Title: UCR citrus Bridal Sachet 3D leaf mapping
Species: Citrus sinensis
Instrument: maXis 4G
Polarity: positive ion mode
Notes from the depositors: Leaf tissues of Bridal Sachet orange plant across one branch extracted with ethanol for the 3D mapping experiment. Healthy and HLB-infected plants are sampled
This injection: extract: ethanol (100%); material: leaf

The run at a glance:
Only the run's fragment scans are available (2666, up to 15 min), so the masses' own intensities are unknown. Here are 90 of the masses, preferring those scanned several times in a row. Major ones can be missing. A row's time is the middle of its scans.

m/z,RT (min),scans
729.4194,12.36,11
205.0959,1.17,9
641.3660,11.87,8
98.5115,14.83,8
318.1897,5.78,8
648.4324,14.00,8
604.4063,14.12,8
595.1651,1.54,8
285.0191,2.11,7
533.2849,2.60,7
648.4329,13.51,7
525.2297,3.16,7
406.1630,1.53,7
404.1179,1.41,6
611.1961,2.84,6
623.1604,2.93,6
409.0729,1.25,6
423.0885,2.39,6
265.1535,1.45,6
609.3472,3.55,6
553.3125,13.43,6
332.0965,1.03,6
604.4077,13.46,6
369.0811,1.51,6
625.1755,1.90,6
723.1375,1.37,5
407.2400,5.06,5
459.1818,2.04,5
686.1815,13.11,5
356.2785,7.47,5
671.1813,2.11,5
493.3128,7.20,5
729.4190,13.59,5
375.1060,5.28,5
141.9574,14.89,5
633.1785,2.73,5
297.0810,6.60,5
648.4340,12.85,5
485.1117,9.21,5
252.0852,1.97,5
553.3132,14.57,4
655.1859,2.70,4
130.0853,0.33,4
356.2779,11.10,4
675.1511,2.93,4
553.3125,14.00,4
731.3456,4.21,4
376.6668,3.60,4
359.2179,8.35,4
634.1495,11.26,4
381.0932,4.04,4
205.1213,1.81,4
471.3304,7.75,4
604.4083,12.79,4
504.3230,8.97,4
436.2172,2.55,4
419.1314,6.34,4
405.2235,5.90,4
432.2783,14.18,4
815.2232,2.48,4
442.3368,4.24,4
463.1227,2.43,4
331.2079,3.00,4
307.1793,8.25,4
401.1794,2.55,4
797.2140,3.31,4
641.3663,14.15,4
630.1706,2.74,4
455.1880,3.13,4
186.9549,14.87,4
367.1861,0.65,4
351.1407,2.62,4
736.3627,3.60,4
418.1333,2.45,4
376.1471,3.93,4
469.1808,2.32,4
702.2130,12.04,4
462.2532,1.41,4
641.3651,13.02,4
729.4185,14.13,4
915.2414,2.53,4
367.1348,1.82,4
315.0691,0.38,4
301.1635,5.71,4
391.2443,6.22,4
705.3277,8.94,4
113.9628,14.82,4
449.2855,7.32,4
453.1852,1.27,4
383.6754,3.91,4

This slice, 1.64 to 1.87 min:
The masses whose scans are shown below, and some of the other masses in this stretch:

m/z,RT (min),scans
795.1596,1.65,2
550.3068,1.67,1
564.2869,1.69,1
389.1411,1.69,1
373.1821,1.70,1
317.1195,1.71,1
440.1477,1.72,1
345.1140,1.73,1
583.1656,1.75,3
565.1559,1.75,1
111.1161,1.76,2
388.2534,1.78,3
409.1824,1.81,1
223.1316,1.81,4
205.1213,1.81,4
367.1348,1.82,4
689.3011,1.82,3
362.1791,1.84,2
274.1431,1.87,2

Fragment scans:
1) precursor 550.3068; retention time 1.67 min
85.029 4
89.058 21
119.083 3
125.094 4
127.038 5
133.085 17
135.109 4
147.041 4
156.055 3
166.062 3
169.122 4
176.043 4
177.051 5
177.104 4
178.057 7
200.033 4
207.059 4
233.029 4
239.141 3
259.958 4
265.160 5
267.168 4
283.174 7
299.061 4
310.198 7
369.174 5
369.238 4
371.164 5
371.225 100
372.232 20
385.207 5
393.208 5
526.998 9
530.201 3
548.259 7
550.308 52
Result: C22H48NO14+; most likely C22H44O14 as [M+NH4]+. No structure assigned. This scan alone may not settle the call.
Structure candidates for C22H44O14 [M+NH4]+, most likely first: OCCOCCOCCOCCOCCOCCOCCOCCOC1OC(CO)C(O)C(O)C1O (in silico) (0.16); something else (0.84)
Peaks: 550.308: precursor; 385.207: C16H33O10+; 371.225: C16H35O9+; 283.174: C12H27O7+; 265.160: C19H21O+; 233.029: C8H9O8+; 133.085: C6H13O3+; 127.038: C6H7O3+; 89.058: C4H9O2+

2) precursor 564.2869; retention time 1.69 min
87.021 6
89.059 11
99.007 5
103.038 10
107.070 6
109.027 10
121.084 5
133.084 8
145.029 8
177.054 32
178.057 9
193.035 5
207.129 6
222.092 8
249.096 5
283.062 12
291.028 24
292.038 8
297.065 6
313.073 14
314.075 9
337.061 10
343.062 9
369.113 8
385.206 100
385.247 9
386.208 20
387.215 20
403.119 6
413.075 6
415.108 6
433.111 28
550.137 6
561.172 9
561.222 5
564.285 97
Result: By mass alone: 121.084 C5H13O3+, 103.038 C4H7O3+, 89.059 C4H9O2+.

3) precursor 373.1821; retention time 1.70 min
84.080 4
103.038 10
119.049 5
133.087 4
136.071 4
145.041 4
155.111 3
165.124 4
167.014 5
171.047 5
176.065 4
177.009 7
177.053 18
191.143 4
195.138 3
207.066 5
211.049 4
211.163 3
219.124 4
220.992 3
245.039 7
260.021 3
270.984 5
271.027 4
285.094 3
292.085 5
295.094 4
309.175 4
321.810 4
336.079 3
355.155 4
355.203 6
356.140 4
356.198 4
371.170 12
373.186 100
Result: By mass alone: 103.038 C4H7O3+, 84.080 C5H10N+.

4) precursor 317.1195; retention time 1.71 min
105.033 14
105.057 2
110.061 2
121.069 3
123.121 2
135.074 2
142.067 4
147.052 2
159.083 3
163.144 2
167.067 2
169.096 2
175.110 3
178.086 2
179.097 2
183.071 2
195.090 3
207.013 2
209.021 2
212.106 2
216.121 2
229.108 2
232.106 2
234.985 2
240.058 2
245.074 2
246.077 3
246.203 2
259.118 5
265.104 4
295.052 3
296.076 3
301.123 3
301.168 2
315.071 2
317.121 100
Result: By mass alone: 110.061 C6H8NO+.

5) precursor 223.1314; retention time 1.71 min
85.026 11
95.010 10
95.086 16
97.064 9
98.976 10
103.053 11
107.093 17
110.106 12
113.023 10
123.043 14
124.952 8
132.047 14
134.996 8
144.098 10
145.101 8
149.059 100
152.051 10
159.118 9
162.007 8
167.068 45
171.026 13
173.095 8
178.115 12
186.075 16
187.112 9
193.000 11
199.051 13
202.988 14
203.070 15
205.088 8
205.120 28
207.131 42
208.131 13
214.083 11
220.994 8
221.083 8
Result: C13H19O3+; most likely C13H18O3 as [M+H]+. No structure assigned.
Peaks: 205.120: C13H17O2+ loss of H2O; 187.112: C13H15O+ loss of 2 H2O; 173.095: C12H13O+; 167.068: C9H11O3+ loss of C4H8; 159.118: C12H15+ loss of CH2O2 + H2O; 149.059: C9H9O2+ loss of C4H10O; 145.101: C11H13+ loss of C2H6O3; 123.043: C7H7O2+; 113.023: C5H5O3+; 103.053: C8H7+; 97.064: C6H9O+; 95.086: C7H11+; 85.026: C4H5O2+

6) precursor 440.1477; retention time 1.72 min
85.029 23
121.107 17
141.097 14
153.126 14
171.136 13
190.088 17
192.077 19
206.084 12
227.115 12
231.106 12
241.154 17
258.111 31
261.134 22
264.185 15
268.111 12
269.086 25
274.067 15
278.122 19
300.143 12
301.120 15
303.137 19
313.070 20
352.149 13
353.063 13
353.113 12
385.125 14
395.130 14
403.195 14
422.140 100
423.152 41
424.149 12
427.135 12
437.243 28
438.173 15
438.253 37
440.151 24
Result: Losses from the precursor: H2O to 422.140. By mass alone: 85.029 C4H5O2+.

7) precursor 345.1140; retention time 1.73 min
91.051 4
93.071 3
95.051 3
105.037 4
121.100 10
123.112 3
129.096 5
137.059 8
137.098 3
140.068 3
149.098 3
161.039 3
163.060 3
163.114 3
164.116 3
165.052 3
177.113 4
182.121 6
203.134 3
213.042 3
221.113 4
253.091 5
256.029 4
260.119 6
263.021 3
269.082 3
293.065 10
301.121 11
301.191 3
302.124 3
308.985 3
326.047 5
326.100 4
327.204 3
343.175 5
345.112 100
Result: Ion formula probably C13H22NaO9+. Another ion of the same compound would help confirm this.

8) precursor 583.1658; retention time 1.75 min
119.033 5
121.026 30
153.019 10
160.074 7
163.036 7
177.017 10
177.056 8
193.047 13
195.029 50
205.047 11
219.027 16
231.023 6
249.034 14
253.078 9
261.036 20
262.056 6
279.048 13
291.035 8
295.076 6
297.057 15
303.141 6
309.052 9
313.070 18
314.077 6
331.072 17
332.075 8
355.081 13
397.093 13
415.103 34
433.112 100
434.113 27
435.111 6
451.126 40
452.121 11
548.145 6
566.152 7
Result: Ion formula probably C26H31O15+.
Peaks: 451.126: C21H23O11+; 435.111: C17H23O13+; 433.112: C21H21O10+; 397.093: C14H21O13+; 355.081: C19H15O7+; 313.070: C17H13O6+; 303.141: C14H23O7+; 297.057: C13H13O8+; 295.076: C21H11O2+; 291.035: C10H11O10+; 279.048: C13H11O7+; 261.036: C13H9O6+; 219.027: C11H7O5+; 205.047: C11H9O4+; 195.029: C9H7O5+; 193.047: C10H9O4+; 177.056: C10H9O3+; 177.017: C9H5O4+; 153.019: C7H5O4+; 119.033: C4H7O4+

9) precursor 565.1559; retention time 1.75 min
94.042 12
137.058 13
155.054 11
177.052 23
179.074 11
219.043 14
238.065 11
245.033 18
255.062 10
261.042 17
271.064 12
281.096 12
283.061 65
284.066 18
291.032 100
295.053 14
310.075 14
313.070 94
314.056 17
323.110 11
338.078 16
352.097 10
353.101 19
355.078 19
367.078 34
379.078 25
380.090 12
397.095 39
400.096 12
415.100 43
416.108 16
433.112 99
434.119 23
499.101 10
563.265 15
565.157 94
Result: C26H29O14+; most likely C26H28O14 as [M+H]+. No structure assigned.
Structure candidates for C26H28O14 [M+H]+, most likely first: O=c1cc(-c2ccc(O)cc2)oc2c(C3OC(CO)C(O)C(O)C3OC3OC(CO)C(O)C3O)c(O)cc(O)c12 (0.08); 8-C-Glucopyranosylgenistein 6''-O-apioside, O=c1c(-c2ccc(O)cc2)coc2c(C3OC(COC4OCC(O)(CO)C4O)C(O)C(O)C3O)c(O)cc(O)c12 (0.06); Ficuflavoside, O=c1cc(-c2ccc(O)cc2)oc2c(C3OC(CO)C(O)C(O)C3OC3OCC(O)(CO)C3O)c(O)cc(O)c12 (0.04); something else (0.82)
Peaks: 565.157: precursor; 499.101: C21H23O14+ loss of C5H6; 433.112: C21H21O10+; 415.100: C21H19O9+; 397.095: C14H21O13+; 367.078: C20H15O7+; 355.078: C19H15O7+; 353.101: C20H17O6+; 323.110: C16H19O7+; 313.070: C17H13O6+; 291.032: C10H11O10+; 283.061: C16H11O5+; 281.096: C21H13O+; 271.064: C8H15O10+; 261.042: C6H13O11+; 255.062: C15H11O4+; 155.054: C4H11O6+; 137.058: C8H9O2+

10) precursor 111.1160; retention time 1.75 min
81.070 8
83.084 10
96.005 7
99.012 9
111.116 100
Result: Ion formula probably C8H15+. This scan alone may not settle the call.
Peaks: 111.116: precursor; 83.084: C6H11+ loss of C2H4; 81.070: C6H9+ loss of C2H6

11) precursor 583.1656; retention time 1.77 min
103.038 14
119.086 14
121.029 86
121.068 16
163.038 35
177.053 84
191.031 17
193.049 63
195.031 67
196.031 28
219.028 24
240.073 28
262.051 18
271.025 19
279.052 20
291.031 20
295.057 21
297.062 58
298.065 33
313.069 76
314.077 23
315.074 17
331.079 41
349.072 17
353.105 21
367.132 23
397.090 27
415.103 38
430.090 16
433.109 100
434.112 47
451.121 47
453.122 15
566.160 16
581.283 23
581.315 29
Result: Ion formula probably C26H31O15+.
Peaks: 453.122: C17H25O14+; 451.121: C21H23O11+; 433.109: C21H21O10+; 367.132: C25H19O3+; 353.105: C13H21O11+; 349.072: C13H17O11+; 331.079: C17H15O7+; 313.069: C17H13O6+; 297.062: C13H13O8+; 295.057: C17H11O5+; 279.052: C13H11O7+; 219.028: C11H7O5+; 193.049: C10H9O4+; 191.031: C10H7O4+; 177.053: C10H9O3+; 163.038: C9H7O3+; 121.029: C7H5O2+; 119.086: C9H11+; 103.038: C4H7O3+

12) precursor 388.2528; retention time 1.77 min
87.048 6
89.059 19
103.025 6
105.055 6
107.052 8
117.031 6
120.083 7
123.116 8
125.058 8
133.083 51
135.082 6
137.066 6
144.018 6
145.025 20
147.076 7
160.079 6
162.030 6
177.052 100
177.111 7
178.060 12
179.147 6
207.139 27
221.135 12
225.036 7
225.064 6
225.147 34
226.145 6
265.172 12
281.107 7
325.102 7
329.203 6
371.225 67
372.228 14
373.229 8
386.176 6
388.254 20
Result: Ion formula probably C16H38NO9+. Another ion of the same compound would help confirm this.

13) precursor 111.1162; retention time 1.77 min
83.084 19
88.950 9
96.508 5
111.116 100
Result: Composition C8H15+; not identified further.
Peaks: 111.116: precursor; 83.084: C6H11+ loss of C2H4

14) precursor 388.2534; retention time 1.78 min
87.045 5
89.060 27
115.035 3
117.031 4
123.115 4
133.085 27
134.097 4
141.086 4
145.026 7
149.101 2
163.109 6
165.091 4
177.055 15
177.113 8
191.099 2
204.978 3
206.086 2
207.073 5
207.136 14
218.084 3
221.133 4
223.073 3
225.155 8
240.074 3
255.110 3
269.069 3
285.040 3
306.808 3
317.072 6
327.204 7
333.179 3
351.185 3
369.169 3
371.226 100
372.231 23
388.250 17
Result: Likely Octaethylene glycol, OCCOCCOCCOCCOCCOCCOCCOCCO (C16H34O9, [M+NH4]+). Class: Organooxygen compounds. This scan alone may not settle the call.
Structure candidates for C16H34O9 [M+NH4]+, most likely first: Octaethylene glycol, OCCOCCOCCOCCOCCOCCOCCOCCO (0.85); something else (0.15)
Peaks: 388.250: precursor; 371.226: C16H35O9+ loss of NH3; 207.136: C13H19O2+; 177.113: C8H17O4+ (*CCOCCOCCOCCO); 177.055: C10H9O3+; 165.091: C10H13O2+; 133.085: C6H13O3+ (*CCOCCOCCO); 89.060: C4H9O2+ (*CCOCCO); 87.045: C4H7O2+

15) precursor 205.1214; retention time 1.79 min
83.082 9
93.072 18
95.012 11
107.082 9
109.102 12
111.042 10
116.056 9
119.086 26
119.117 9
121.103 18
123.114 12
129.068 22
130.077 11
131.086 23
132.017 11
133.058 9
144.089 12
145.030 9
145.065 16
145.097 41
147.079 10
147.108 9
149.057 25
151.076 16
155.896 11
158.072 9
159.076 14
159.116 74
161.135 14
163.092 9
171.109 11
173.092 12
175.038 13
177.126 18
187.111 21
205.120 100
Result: Appears at about the same time as scan 5, and together they fit one molecule, C13H18O3, as [M+H]+ there and [M+H-H2O]+ here. That would make the ion C13H17O2+.

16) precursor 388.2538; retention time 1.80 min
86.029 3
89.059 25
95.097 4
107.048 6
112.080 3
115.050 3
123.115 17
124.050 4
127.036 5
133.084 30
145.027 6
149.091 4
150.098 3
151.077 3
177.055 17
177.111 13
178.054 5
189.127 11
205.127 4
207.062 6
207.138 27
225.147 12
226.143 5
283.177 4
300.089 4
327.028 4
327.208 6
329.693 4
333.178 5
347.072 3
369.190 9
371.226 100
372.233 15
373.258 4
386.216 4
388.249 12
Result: Likely Octaethylene glycol, OCCOCCOCCOCCOCCOCCOCCOCCO (C16H34O9, [M+NH4]+).
Structure candidates for C16H34O9 [M+NH4]+, most likely first: Octaethylene glycol, OCCOCCOCCOCCOCCOCCOCCOCCO (0.77); something else (0.23)
Peaks: 388.249: precursor; 371.226: C16H35O9+ loss of NH3; 225.147: C13H21O3+; 207.138: C13H19O2+; 189.127: C13H17O+; 177.111: C8H17O4+ (*CCOCCOCCOCCO); 177.055: C10H9O3+; 145.027: C9H5O2+; 133.084: C6H13O3+ (*CCOCCOCCO); 123.115: C9H15+; 107.048: C7H7O+; 89.059: C4H9O2+ (*CCOCCO)

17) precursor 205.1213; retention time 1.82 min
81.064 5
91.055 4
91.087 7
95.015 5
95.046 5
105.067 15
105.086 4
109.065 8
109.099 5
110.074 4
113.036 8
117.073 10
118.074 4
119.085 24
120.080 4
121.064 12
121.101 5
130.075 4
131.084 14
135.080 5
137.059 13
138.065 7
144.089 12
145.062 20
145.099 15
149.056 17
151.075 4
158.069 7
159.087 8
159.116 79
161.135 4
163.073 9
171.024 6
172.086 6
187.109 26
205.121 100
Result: Comes out with scan 5, and the two masses fit one molecule, C13H18O3, as [M+H]+ there and [M+H-H2O]+ here. So this ion is probably C13H17O2+.
Peaks: 205.121: precursor; 159.116: C12H15+ loss of CH2O2; 151.075: C9H11O2+ loss of C4H6; 145.099: C11H13+ loss of C2H4O2; 145.062: C10H9O+ loss of C3H8O; 137.059: C8H9O2+ loss of C5H8; 135.080: C9H11O+ loss of C4H6O; 131.084: C10H11+ loss of C3H6O2; 121.101: C9H13+ loss of C4H4O2; 121.064: C8H9O+ loss of C5H8O; 119.085: C9H11+ loss of C4H6O2; 109.099: C8H13+ loss of C5H4O2; 109.065: C7H9O+ loss of C6H8O; 91.055: C7H7+

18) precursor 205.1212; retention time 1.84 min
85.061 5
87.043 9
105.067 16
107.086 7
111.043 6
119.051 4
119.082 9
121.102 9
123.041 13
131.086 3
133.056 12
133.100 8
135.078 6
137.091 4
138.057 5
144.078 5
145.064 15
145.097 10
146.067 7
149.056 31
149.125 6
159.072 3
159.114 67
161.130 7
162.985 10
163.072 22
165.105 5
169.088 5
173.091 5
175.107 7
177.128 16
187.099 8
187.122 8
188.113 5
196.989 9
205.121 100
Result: Comes out with scan 5, and together they fit one molecule, C13H18O3, as [M+H]+ there and [M+H-H2O]+ here. That would make the ion C13H17O2+.

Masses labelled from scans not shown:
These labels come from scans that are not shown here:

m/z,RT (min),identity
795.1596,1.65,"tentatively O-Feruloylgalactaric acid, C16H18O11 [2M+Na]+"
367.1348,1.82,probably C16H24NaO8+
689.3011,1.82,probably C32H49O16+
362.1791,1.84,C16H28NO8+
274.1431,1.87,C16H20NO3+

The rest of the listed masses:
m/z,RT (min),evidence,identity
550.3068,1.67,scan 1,"probably C22H44O14 [M+NH4]+, in a PEG-type series, so probably a contaminant"
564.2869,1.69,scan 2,unknown
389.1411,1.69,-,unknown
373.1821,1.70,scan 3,unknown
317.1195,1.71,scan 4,unknown
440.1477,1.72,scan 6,unknown
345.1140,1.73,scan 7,tentatively C13H22NaO9+
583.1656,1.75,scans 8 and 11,tentatively C26H31O15+
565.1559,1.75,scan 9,probably C26H28O14 [M+H]+
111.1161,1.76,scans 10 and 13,tentatively C8H15+
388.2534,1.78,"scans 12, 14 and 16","likely Octaethylene glycol, C16H34O9 [M+NH4]+, usually a lab contaminant"
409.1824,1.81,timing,"probably [M+K]+ of the molecule that gives 388.2534 (likely Octaethylene glycol), usually a lab contaminant"
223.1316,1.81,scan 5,probably C13H18O3 [M+H]+
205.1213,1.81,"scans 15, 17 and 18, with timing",probably [M+H-H2O]+ of the molecule that gives 223.1316 (C13H18O3)

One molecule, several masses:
- At 1.78 min, 2 masses probably come from one molecule, likely Octaethylene glycol (C16H34O9), usually a lab contaminant: 388.2534 [M+NH4]+ and 409.1824 [M+K]+.
- At 1.81 min, 2 masses probably come from one molecule, C13H18O3: 223.1316 [M+H]+ and 205.1213 [M+H-H2O]+.